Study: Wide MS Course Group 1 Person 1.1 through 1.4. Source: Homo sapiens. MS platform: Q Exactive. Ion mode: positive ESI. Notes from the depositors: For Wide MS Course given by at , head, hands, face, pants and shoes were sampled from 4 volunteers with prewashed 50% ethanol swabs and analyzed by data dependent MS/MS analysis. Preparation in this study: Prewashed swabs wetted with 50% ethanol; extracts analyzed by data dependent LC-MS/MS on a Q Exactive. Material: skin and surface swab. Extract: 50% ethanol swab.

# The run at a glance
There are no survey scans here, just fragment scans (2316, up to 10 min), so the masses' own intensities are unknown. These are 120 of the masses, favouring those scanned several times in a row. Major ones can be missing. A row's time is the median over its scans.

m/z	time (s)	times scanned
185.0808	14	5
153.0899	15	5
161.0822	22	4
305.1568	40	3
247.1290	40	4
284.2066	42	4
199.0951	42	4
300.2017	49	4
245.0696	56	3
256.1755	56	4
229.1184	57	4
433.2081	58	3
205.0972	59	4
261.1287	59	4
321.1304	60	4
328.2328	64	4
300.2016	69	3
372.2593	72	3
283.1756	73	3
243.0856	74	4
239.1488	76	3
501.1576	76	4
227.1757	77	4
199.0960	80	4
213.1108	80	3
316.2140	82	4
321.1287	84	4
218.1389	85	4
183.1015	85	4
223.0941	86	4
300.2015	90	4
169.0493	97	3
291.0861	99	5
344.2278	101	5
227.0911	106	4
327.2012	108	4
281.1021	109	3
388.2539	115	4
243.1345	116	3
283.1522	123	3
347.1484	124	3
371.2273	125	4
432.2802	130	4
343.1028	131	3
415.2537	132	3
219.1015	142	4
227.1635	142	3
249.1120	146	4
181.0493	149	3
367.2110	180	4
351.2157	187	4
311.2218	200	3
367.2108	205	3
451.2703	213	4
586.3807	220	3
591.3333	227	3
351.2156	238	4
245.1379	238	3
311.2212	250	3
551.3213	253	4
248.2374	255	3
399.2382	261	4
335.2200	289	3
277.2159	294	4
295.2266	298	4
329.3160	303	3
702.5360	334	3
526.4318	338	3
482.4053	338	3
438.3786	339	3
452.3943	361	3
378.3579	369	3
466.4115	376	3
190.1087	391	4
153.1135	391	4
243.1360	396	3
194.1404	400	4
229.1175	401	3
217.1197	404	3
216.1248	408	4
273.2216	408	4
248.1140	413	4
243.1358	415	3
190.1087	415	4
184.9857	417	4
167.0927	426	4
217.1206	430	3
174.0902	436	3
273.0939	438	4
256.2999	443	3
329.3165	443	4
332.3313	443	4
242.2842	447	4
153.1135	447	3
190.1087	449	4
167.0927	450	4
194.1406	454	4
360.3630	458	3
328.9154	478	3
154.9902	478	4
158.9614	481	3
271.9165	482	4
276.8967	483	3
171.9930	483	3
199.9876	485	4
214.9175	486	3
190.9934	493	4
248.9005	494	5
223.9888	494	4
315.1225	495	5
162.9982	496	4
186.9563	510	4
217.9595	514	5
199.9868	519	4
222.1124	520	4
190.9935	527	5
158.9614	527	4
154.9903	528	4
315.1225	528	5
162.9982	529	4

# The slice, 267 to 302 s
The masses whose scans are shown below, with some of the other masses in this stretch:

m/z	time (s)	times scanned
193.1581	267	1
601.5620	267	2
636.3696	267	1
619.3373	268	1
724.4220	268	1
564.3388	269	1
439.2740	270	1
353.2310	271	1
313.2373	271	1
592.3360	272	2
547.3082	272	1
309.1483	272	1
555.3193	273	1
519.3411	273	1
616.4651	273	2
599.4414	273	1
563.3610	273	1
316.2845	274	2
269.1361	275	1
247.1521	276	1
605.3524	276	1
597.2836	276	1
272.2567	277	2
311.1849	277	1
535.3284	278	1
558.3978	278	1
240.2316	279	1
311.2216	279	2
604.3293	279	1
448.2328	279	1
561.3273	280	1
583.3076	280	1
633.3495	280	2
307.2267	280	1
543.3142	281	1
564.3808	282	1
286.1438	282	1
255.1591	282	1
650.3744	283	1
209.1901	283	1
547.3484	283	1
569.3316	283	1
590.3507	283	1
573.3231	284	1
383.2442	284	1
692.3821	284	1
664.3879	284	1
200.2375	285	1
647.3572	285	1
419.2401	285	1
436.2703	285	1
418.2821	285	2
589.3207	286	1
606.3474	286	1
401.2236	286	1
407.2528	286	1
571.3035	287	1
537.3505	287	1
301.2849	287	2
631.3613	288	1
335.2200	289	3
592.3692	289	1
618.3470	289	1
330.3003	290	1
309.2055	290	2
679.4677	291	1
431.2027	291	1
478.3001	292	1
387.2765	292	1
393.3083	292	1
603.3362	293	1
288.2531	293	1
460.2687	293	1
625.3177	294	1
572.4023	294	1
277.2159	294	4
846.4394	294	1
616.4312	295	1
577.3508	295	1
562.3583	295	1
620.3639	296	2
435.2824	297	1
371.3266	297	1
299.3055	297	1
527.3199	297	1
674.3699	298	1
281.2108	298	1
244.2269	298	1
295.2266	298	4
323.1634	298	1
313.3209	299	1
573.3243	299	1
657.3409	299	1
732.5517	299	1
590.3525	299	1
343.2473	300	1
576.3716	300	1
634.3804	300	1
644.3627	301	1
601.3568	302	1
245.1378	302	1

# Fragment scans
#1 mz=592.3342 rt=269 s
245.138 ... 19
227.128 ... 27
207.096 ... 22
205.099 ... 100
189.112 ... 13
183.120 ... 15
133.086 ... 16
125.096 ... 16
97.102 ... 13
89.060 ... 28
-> Tentative composition C28H50NO12+. This scan alone may not settle the call.

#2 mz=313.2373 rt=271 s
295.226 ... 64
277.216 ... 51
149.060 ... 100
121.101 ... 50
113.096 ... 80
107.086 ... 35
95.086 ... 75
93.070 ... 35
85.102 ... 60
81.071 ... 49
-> The ion is C18H33O4+. Confidence 1.00.
Peak formulas, by exact mass:
- 295.226 C18H31O3+
- 277.216 C18H29O2+
- 149.060 C9H9O2+
- 121.101 C9H13+
- 113.096 C7H13O+
- 107.086 C8H11+
- 95.086 C7H11+
- 93.070 C7H9+
- 85.102 C6H13+
- 81.071 C6H9+

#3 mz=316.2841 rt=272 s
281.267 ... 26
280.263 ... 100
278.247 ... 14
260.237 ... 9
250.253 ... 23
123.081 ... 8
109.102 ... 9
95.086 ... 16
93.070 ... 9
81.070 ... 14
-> C18H38NO3+; most likely C18H37NO3 as [M+H]+. No structure assigned. Confidence 0.75.
Peak formulas, by exact mass:
- 280.263 C18H34NO+
- 250.253 C17H32N+
- 123.081 C8H11O+
- 109.102 C8H13+
- 95.086 C7H11+
- 93.070 C7H9+
- 81.070 C6H9+

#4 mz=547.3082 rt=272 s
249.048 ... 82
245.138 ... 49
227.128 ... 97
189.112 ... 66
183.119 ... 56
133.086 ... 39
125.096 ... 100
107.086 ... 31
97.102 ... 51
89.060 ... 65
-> Tentative composition C27H47O11+. This scan alone may not settle the call. Confidence 0.68.
Peak formulas, by exact mass:
- 245.138 C12H21O5+
- 227.128 C12H19O4+
- 189.112 C9H17O4+
- 125.096 C8H13O+
- 107.086 C8H11+
- 97.102 C7H13+
- 89.060 C4H9O2+

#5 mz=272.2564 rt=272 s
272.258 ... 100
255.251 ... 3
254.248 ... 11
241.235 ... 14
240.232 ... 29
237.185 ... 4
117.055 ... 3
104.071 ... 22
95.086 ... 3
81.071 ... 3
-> Tentative composition C16H34NO2+. Confidence 0.80.
Peak formulas, by exact mass:
- 272.258 C16H34NO2+ (precursor)
- 254.248 C16H32NO+
- 240.232 C15H30NO+
- 104.071 C4H10NO2+
- 95.086 C7H11+
- 81.071 C6H9+

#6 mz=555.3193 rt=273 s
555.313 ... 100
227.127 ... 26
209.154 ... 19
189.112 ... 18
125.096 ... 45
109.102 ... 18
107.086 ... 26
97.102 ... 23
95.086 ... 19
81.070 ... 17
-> Low-mass fragments fit 125.096 C8H13O+, 109.102 C8H13+, 107.086 C8H11+, 97.102 C7H13+, 95.086 C7H11+, 81.070 C6H9+.

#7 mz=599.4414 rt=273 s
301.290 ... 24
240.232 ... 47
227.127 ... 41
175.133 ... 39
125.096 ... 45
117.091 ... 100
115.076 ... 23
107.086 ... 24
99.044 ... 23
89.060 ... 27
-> Low-mass fragments fit 125.096 C8H13O+, 117.091 C6H13O2+, 115.076 C6H11O2+, 107.086 C8H11+, 99.044 C5H7O2+, 89.060 C4H9O2+. Often a marker: 89.060 (polyethylene glycol unit); isomers are possible.

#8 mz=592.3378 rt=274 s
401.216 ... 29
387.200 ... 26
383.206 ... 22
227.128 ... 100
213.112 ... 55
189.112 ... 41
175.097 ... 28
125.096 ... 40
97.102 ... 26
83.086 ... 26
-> Low-mass fragments fit 125.096 C8H13O+, 97.102 C7H13+, 83.086 C6H11+.

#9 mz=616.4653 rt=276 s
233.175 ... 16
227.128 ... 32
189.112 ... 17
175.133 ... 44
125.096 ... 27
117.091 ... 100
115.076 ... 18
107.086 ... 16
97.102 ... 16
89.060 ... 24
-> Low-mass fragments fit 125.096 C8H13O+, 117.091 C6H13O2+, 115.076 C6H11O2+, 107.086 C8H11+, 97.102 C7H13+, 89.060 C4H9O2+. Often a marker: 89.060 (polyethylene glycol unit); isomers are possible.

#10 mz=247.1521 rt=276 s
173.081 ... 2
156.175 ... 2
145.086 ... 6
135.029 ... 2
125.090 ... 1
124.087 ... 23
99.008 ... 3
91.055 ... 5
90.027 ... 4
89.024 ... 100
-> Low-mass fragments fit 145.086 C7H13O3+, 124.087 C6H10N3+.

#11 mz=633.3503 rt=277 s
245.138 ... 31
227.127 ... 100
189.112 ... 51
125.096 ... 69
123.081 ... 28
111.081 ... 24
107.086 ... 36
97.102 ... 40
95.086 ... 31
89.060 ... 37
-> Low-mass fragments fit 125.096 C8H13O+, 123.081 C8H11O+, 111.081 C7H11O+, 107.086 C8H11+, 97.102 C7H13+, 95.086 C7H11+, 89.060 C4H9O2+. Often a marker: 89.060 (polyethylene glycol unit); isomers are possible.

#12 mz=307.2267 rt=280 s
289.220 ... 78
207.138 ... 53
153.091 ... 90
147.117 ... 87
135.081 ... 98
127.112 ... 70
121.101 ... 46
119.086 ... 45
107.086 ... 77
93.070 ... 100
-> C19H31O3+; most likely C19H30O3 as [M+H]+. No structure assigned. Confidence 0.80.
Peak formulas, by exact mass:
- 207.138 C13H19O2+
- 153.091 C9H13O2+
- 147.117 C11H15+
- 135.081 C9H11O+
- 127.112 C8H15O+
- 121.101 C9H13+
- 119.086 C9H11+
- 107.086 C8H11+
- 93.070 C7H9+

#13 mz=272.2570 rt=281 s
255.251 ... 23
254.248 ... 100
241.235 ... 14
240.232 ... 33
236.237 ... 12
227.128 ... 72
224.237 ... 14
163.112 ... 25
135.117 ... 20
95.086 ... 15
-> Tentative composition C16H34NO2+. This scan alone may not settle the call. Confidence 0.60.
Peak formulas, by exact mass:
- 254.248 C16H32NO+
- 240.232 C15H30NO+
- 236.237 C16H30N+
- 224.237 C15H30N+
- 135.117 C10H15+
- 95.086 C7H11+

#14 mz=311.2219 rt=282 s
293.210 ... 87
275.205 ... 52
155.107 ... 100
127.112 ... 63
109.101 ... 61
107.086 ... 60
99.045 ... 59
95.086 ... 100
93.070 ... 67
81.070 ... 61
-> The ion is C18H31O4+. This scan alone may not settle the call. Confidence 0.97.
Peak formulas, by exact mass:
- 293.210 C18H29O3+
- 155.107 C9H15O2+
- 127.112 C8H15O+
- 109.101 C8H13+
- 107.086 C8H11+
- 99.045 C5H7O2+
- 95.086 C7H11+
- 93.070 C7H9+
- 81.070 C6H9+

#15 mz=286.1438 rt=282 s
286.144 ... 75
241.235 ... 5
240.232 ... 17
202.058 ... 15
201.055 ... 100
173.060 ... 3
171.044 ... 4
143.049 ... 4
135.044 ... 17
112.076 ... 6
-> Formula C17H19NO3, ion [M+H]+. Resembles Piperine (O=C(C=CC=Cc1ccc2c(c1)OCO2)N1CCCCC1) but not peak for peak; possibly an isomer.
Peak formulas, by exact mass:
- 286.144 C17H20NO3+ (precursor)
- 201.055 C12H9O3+
- 173.060 C11H9O2+
- 171.044 C11H7O2+
- 143.049 C10H7O+
- 135.044 C8H7O2+
- 112.076 C6H10NO+

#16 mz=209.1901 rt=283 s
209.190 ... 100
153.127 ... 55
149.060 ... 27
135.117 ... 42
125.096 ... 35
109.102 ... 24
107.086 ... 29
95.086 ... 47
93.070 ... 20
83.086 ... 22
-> The ion is C14H25O+. Confidence 1.00.
Peak formulas, by exact mass:
- 209.190 C14H25O+ (precursor)
- 153.127 C10H17O+
- 135.117 C10H15+
- 125.096 C8H13O+
- 109.102 C8H13+
- 107.086 C8H11+
- 95.086 C7H11+
- 93.070 C7H9+
- 83.086 C6H11+

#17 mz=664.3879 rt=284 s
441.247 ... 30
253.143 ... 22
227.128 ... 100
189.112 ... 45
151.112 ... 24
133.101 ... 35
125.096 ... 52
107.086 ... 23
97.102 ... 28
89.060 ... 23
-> C32H58NO13+; most likely C32H54O13 as [M+NH4]+. No structure assigned. Confidence 0.98.
Peak formulas, by exact mass:
- 441.247 C23H37O8+
- 253.143 C14H21O4+
- 227.128 C12H19O4+
- 189.112 C9H17O4+
- 151.112 C10H15O+
- 125.096 C8H13O+
- 107.086 C8H11+
- 97.102 C7H13+
- 89.060 C4H9O2+

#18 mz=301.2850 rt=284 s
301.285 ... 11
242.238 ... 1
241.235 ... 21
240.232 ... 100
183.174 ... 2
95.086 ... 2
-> [M+H]+ of C17H36N2O2; probably lauramidopropyl dimethylamine oxide, CCCCCCCCCCCC(=O)NCCC[N+](C)(C)[O-] or a near isomer. Confidence 0.76.
Peak formulas, by exact mass:
- 301.285 C17H37N2O2+ (precursor)
- 240.232 C15H30NO+

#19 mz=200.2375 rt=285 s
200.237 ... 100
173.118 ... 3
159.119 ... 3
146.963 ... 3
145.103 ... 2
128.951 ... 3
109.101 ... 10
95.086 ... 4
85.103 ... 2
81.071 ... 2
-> Tentative composition C13H30N+.

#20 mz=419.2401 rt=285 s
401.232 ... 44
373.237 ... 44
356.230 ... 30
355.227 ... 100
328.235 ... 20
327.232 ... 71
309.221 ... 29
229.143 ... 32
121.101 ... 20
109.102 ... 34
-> Low-mass fragments fit 121.101 C9H13+, 109.102 C8H13+.

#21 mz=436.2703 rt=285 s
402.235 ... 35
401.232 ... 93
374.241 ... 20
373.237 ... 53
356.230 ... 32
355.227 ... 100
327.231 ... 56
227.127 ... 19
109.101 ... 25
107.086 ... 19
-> Tentatively CC(C)C1=CC23CCC4C(C)(C(=O)O)CCCC4(C)C2CC1C(C(=O)O)C3C(=O)O or a related isomer (C24H34O6, [M+NH4]+). Confidence 0.50.
Possible structures for C24H34O6 [M+NH4]+ (probability):
- CC(C)C1=CC23CCC4C(C)(C(=O)O)CCCC4(C)C2CC1C(C(=O)O)C3C(=O)O, p=18%
- something else, p=82%
Peak formulas, by exact mass:
- 401.232 C24H33O5+
- 373.237 C23H33O4+
- 355.227 C23H31O3+
- 327.231 C22H31O2+
- 227.127 C12H19O4+
- 109.101 C8H13+
- 107.086 C8H11+

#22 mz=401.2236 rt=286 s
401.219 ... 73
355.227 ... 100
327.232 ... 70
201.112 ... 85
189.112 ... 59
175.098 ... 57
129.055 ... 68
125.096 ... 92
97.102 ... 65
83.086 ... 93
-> Low-mass fragments fit 129.055 C6H9O3+, 125.096 C8H13O+, 97.102 C7H13+, 83.086 C6H11+.

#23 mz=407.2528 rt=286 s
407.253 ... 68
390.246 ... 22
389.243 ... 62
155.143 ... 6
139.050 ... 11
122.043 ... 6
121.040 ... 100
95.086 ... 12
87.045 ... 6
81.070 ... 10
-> Tentative formulas, best first: C22H35N2O5+, score 0.79. The first would be C22H34N2O5 as [M+H]+. Assuming C22H35N2O5+: fragments: 389.243 C22H33N2O4+, 155.143 C10H19O+, 139.050 C6H7N2O2+, 121.040 C6H5N2O+, 95.086 C7H11+, 87.045 C4H7O2+, 81.070 C6H9+. Precursor loses H2O to 389.243.

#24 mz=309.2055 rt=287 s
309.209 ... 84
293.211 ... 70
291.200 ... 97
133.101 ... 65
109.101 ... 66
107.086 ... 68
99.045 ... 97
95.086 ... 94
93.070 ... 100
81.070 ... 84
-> Low-mass fragments fit 109.101 C8H13+, 107.086 C8H11+, 99.045 C5H7O2+, 95.086 C7H11+, 93.070 C7H9+, 81.070 C6H9+.

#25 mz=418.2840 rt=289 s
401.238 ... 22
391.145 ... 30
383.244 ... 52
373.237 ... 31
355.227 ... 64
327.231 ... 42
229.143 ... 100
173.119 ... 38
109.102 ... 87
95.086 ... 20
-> Low-mass fragments fit 109.102 C8H13+, 95.086 C7H11+.

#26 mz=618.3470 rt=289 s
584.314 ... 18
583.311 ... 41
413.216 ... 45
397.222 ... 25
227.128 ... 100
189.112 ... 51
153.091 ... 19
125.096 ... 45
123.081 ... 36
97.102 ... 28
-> Precursor loses H2O + NH3 to 583.311. Low-mass fragments fit 125.096 C8H13O+, 123.081 C8H11O+, 97.102 C7H13+.

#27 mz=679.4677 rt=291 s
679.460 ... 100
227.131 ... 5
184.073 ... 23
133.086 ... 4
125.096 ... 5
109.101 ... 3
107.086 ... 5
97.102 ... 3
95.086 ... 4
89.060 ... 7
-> Low-mass fragments fit 125.096 C8H13O+, 109.101 C8H13+, 107.086 C8H11+, 97.102 C7H13+, 95.086 C7H11+, 89.060 C4H9O2+. Often a marker: 89.060 (polyethylene glycol unit); isomers are possible.

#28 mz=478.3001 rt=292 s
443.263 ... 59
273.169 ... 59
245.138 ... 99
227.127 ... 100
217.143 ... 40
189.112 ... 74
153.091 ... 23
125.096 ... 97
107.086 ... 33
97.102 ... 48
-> C23H44NO9+; most likely C23H40O9 as [M+NH4]+. No structure assigned. Confidence 0.96. Likely class: Glycerolipids.
Possible structures for C23H40O9 [M+NH4]+ (probability):
- CCOC(=O)CCCCCCCC(=O)OCC(O)COC(=O)CCCCCCCC(=O)O (in silico), p=8%
- CCOC(=O)CCCCCCCC(=O)OCC(CO)OC(=O)CCCCCCCC(=O)O (in silico), p=6%
- CCOC(=O)CCCCCCCC(=O)OC(CO)COC(=O)CCCCCCCC(=O)O (in silico), p=3%
- something else, p=83%
Peak formulas, by exact mass:
- 443.263 C23H39O8+
- 273.169 C14H25O5+
- 245.138 C12H21O5+
- 227.127 C12H19O4+
- 217.143 C11H21O4+
- 189.112 C9H17O4+
- 153.091 C9H13O2+
- 125.096 C8H13O+
- 107.086 C8H11+
- 97.102 C7H13+

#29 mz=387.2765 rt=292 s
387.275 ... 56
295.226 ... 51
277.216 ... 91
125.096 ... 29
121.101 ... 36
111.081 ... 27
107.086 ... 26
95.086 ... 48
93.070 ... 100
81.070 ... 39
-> The ion is C21H39O6+. Confidence 0.97.
Peak formulas, by exact mass:
- 387.275 C21H39O6+ (precursor)
- 295.226 C18H31O3+
- 277.216 C18H29O2+
- 125.096 C8H13O+
- 121.101 C9H13+
- 111.081 C7H11O+
- 107.086 C8H11+
- 95.086 C7H11+
- 93.070 C7H9+
- 81.070 C6H9+

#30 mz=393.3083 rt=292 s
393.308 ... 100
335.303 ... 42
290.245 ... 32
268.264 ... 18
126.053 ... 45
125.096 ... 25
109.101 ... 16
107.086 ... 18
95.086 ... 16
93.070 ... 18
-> Tentatively Myristamidopropyl betaine, CCCCCCCCCCCCCC(=O)NCCC[N+](C)(C)CC(=O)[O-] or a related isomer (C21H42N2O3, [M+Na]+). Another ion of the same compound would help confirm this. Confidence 0.63.
Peak formulas, by exact mass:
- 393.308 C21H42N2NaO3+ (precursor)
- 335.303 C19H40N2NaO+
- 290.245 C17H33NNaO+
- 268.264 C17H34NO+
- 126.053 C4H9NNaO2+
- 125.096 C8H13O+
- 109.101 C8H13+
- 107.086 C8H11+
- 95.086 C7H11+
- 93.070 C7H9+

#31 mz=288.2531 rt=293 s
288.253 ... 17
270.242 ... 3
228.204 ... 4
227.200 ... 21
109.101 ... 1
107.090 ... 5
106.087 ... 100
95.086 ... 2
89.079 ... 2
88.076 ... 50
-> [M+H]+ of C16H33NO3: Lauryl diethanolamide, CCCCCCCCCCCC(=O)N(CCO)CCO, or an isomer much like it. Confidence 0.99. Likely class: Fatty Acyls.
Possible structures for C16H33NO3 [M+H]+ (probability):
- Lauryl diethanolamide, CCCCCCCCCCCC(=O)N(CCO)CCO, p=16%
- something else, p=84%
Peak formulas, by exact mass:
- 288.253 C16H34NO3+ (precursor)
- 227.200 C14H27O2+
- 106.087 C4H12NO2+
- 88.076 C4H10NO+

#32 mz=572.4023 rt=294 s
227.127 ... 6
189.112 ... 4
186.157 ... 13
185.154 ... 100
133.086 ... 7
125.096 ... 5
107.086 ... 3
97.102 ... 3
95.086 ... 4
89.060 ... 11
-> Likely CCCCCCCCC(=O)OCCOCCOCCOCCOCCOCCOCCOCCOCCO (C27H54O11, [M+NH4]+). Confidence 0.73.
Possible structures for C27H54O11 [M+NH4]+ (probability):
- CCCCCCCCC(=O)OCCOCCOCCOCCOCCOCCOCCOCCOCCO, p=73%
- something else, p=27%
Peak formulas, by exact mass:
- 227.127 C12H19O4+
- 189.112 C9H17O4+
- 185.154 C11H21O2+ (*CCOC(=O)CCCCCCCC)
- 125.096 C8H13O+
- 89.060 C4H9O2+ (*CCOCCO)

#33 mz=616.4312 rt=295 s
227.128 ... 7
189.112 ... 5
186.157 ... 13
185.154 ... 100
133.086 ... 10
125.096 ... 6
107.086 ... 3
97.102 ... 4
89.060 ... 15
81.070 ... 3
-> Low-mass fragments fit 125.096 C8H13O+, 89.060 C4H9O2+. Often a marker: 89.060 (polyethylene glycol unit); isomers are possible.

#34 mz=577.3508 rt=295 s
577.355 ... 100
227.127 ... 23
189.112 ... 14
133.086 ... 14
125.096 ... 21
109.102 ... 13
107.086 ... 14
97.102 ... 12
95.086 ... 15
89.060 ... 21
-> Low-mass fragments fit 125.096 C8H13O+, 109.102 C8H13+, 107.086 C8H11+, 97.102 C7H13+, 95.086 C7H11+, 89.060 C4H9O2+. Often a marker: 89.060 (polyethylene glycol unit); isomers are possible.

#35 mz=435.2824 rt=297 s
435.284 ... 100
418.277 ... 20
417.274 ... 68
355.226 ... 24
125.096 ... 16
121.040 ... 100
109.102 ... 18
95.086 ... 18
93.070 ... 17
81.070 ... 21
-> Tentative formulas, best first: C22H40N2NaO5+, score 0.13. Low-mass fragments fit 125.096 C8H13O+, 109.102 C8H13+, 95.086 C7H11+, 93.070 C7H9+, 81.070 C6H9+.

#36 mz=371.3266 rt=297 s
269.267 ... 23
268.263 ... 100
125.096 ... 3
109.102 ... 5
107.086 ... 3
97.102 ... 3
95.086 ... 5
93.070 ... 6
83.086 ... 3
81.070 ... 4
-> Comes out with scan 30, and together they fit one molecule, C21H42N2O3, as [M+Na]+ there and [M+H]+ here. That would make the ion C21H43N2O3+.
Peak formulas, by exact mass:
- 268.263 C17H34NO+
- 109.102 C8H13+
- 95.086 C7H11+
- 93.070 C7H9+
- 81.070 C6H9+

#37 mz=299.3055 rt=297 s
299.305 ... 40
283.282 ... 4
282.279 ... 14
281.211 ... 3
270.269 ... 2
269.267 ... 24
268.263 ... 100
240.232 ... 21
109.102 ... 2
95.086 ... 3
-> C18H39N2O+; most likely C18H38N2O as [M+H]+. No structure assigned. Confidence 0.98.
Possible structures for C18H38N2O [M+H]+ (probability):
- N-[3-(methylamino)propyl]tetradecanamide, CCCCCCCCCCCCCC(=O)NCCCNC, p=50%
- something else, p=50%
Peak formulas, by exact mass:
- 299.305 C18H39N2O+ (precursor)
- 282.279 C18H36NO+
- 268.263 C17H34NO+
- 240.232 C15H30NO+

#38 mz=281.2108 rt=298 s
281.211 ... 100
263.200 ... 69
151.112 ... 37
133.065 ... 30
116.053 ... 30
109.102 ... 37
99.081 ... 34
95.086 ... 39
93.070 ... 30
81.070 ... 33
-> C17H29O3+; most likely C17H28O3 as [M+H]+. No structure assigned. Confidence 0.97.
Peak formulas, by exact mass:
- 281.211 C17H29O3+ (precursor)
- 263.200 C17H27O2+
- 151.112 C10H15O+
- 133.065 C9H9O+
- 109.102 C8H13+
- 99.081 C6H11O+
- 95.086 C7H11+
- 93.070 C7H9+
- 81.070 C6H9+

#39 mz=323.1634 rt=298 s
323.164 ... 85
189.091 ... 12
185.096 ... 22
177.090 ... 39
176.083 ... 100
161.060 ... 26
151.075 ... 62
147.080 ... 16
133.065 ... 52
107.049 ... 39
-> Level 4: C21H23O3+.
Peak formulas, by exact mass:
- 323.164 C21H23O3+ (precursor)
- 189.091 C12H13O2+
- 185.096 C13H13O+
- 177.090 C11H13O2+
- 176.083 C11H12O2+•
- 161.060 C10H9O2+
- 151.075 C9H11O2+
- 147.080 C10H11O+
- 133.065 C9H9O+
- 107.049 C7H7O+

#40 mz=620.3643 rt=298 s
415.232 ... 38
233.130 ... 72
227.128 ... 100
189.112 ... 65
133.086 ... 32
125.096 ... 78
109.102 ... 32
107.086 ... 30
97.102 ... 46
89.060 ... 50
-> Tentative composition C30H54NO12+.
Peak formulas, by exact mass:
- 415.232 C21H35O8+
- 227.128 C12H19O4+
- 189.112 C9H17O4+
- 125.096 C8H13O+
- 109.102 C8H13+
- 107.086 C8H11+
- 97.102 C7H13+
- 89.060 C4H9O2+

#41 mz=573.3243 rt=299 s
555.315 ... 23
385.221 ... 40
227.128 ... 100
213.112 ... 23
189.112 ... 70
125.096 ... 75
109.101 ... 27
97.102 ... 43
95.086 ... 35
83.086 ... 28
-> Tentative formulas, best first: C29H49O11+, score 0.51. Assuming C29H49O11+: peaks explained: 555.315 C29H47O10+, 385.221 C20H33O7+, 227.128 C12H19O4+, 213.112 C11H17O4+, 189.112 C9H17O4+, 125.096 C8H13O+, 109.101 C8H13+, 97.102 C7H13+, 95.086 C7H11+, 83.086 C6H11+. Precursor loses H2O to 555.315.

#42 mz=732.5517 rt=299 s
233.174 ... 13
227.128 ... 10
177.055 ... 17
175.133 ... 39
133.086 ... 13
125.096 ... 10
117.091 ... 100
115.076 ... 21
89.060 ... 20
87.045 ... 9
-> Tentatively PPG (12), CC(O)COC(C)COC(C)COC(C)COC(C)COC(C)COC(C)COC(C)COC(C)COC(C)COC(C)COC(C)CO (C36H74O13, [M+NH4]+). Confidence 0.69.
Possible structures for C36H74O13 [M+NH4]+ (probability):
- PPG (12), CC(O)COC(C)COC(C)COC(C)COC(C)COC(C)COC(C)COC(C)COC(C)COC(C)COC(C)COC(C)CO, p=69%
- OCCCOCCCOCCCOCCCOCCCOCCCOCCCOCCCOCCCOCCCOCCCOCCCO, p=5%
- something else, p=26%
Peak formulas, by exact mass:
- 233.174 C12H25O4+
- 227.128 C12H19O4+
- 177.055 C10H9O3+
- 175.133 C9H19O3+
- 125.096 C8H13O+
- 117.091 C6H13O2+
- 115.076 C6H11O2+
- 89.060 C4H9O2+
- 87.045 C4H7O2+

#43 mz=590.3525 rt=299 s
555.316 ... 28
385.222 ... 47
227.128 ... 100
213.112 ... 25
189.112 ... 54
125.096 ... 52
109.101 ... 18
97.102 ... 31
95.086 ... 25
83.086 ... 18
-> Tentative composition C29H52NO11+.
Peak formulas, by exact mass:
- 555.316 C29H47O10+
- 385.222 C20H33O7+
- 227.128 C12H19O4+
- 213.112 C11H17O4+
- 189.112 C9H17O4+
- 125.096 C8H13O+
- 109.101 C8H13+
- 97.102 C7H13+
- 95.086 C7H11+
- 83.086 C6H11+

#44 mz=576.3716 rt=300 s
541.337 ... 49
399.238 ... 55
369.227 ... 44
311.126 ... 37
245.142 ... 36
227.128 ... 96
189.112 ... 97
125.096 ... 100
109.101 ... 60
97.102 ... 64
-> The ion is C29H54NO10+. Confidence 0.96.
Peak formulas, by exact mass:
- 541.337 C29H49O9+
- 399.238 C21H35O7+
- 369.227 C20H33O6+
- 245.142 C15H19NO2+•
- 227.128 C12H19O4+
- 189.112 C9H17O4+
- 125.096 C8H13O+
- 109.101 C8H13+
- 97.102 C7H13+

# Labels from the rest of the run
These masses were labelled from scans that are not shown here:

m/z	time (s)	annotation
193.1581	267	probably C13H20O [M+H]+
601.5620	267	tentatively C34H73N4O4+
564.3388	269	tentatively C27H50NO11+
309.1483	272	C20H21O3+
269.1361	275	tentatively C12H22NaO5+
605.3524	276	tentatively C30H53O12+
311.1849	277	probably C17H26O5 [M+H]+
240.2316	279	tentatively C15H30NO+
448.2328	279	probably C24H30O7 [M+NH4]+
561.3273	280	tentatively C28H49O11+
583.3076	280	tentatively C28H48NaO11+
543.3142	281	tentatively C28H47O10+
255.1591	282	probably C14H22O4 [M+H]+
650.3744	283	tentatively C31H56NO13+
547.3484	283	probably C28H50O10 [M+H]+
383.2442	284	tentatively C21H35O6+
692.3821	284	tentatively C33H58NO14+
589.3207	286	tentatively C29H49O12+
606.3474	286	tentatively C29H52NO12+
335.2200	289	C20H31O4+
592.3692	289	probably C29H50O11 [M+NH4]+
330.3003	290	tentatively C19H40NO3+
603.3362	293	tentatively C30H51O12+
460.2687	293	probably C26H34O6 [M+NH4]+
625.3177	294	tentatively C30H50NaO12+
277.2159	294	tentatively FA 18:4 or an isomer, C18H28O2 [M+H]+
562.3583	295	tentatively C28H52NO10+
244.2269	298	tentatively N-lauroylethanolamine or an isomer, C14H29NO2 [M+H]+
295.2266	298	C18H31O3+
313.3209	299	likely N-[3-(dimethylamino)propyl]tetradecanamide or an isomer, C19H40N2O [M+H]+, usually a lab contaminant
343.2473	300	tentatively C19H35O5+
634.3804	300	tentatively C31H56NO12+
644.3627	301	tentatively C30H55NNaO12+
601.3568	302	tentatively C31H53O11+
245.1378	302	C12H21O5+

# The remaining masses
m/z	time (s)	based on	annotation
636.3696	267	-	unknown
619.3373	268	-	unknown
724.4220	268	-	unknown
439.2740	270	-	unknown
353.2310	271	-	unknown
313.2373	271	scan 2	C18H33O4+
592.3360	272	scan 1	tentatively C28H50NO12+
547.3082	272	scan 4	tentatively C27H47O11+
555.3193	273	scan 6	unknown
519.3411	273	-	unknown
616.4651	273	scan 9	unknown
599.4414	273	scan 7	unknown
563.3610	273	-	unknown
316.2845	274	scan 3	probably C18H37NO3 [M+H]+
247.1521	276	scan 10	unknown
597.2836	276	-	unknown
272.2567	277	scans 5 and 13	tentatively C16H34NO2+
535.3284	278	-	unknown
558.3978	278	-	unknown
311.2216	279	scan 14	probably C18H31O4+
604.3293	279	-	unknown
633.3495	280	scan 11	unknown
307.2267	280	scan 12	probably C19H30O3 [M+H]+
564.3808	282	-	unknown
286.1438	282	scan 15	tentatively Piperine or an isomer, C17H19NO3 [M+H]+
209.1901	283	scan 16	C14H25O+
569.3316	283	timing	probably [M+Na]+ of the molecule that gives 547.3484 (C28H50O10)
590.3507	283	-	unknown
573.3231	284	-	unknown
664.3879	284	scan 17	probably C32H54O13 [M+NH4]+
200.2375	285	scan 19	tentatively C13H30N+
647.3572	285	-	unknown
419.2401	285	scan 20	unknown
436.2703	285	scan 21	tentatively CC(C)C1=CC23CCC4C(C)(C(=O)O)CCCC4(C)C2CC1C(C(=O)O)C3C(=O)O or an isomer, C24H34O6 [M+NH4]+
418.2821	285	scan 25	unknown
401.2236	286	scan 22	unknown
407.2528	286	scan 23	unknown
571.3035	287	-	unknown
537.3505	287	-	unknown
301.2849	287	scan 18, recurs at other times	likely lauramidopropyl dimethylamine oxide or an isomer, C17H36N2O2 [M+H]+, usually a lab contaminant (perhaps background, or a peak's tail)
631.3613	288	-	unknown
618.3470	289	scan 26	unknown
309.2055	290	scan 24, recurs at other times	unknown (perhaps background, or a peak's tail)
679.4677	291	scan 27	unknown
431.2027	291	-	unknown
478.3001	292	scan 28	probably C23H40O9 [M+NH4]+
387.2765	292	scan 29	C21H39O6+
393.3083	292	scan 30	tentatively Myristamidopropyl betaine or an isomer, C21H42N2O3 [M+Na]+, usually a lab contaminant
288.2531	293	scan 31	Lauryl diethanolamide or an isomer, C16H33NO3 [M+H]+, usually a lab contaminant
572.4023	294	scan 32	likely CCCCCCCCC(=O)OCCOCCOCCOCCOCCOCCOCCOCCOCCO, C27H54O11 [M+NH4]+, usually a lab contaminant
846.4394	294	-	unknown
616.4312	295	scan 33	unknown
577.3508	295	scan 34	unknown
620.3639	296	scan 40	tentatively C30H54NO12+
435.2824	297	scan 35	unknown
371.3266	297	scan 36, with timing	probably [M+H]+ of the molecule that gives 393.3083 (tentatively Myristamidopropyl betaine or an isomer), usually a lab contaminant
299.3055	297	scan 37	probably C18H38N2O [M+H]+
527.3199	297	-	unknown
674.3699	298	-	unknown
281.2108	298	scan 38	probably C17H28O3 [M+H]+
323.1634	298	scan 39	C21H23O3+
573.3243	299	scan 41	unknown
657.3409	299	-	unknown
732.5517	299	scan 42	tentatively PPG (12), C36H74O13 [M+NH4]+, usually a lab contaminant
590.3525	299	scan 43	tentatively C29H52NO11+
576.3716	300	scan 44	C29H54NO10+

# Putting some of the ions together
- At 283 s, 2 masses probably come from one molecule, C28H50O10: 547.3484 [M+H]+ and 569.3316 [M+Na]+.
- At 292 s, 2 masses probably come from one molecule, tentatively Myristamidopropyl betaine or an isomer (C21H42N2O3), usually a lab contaminant: 393.3083 [M+Na]+ and 371.3266 [M+H]+.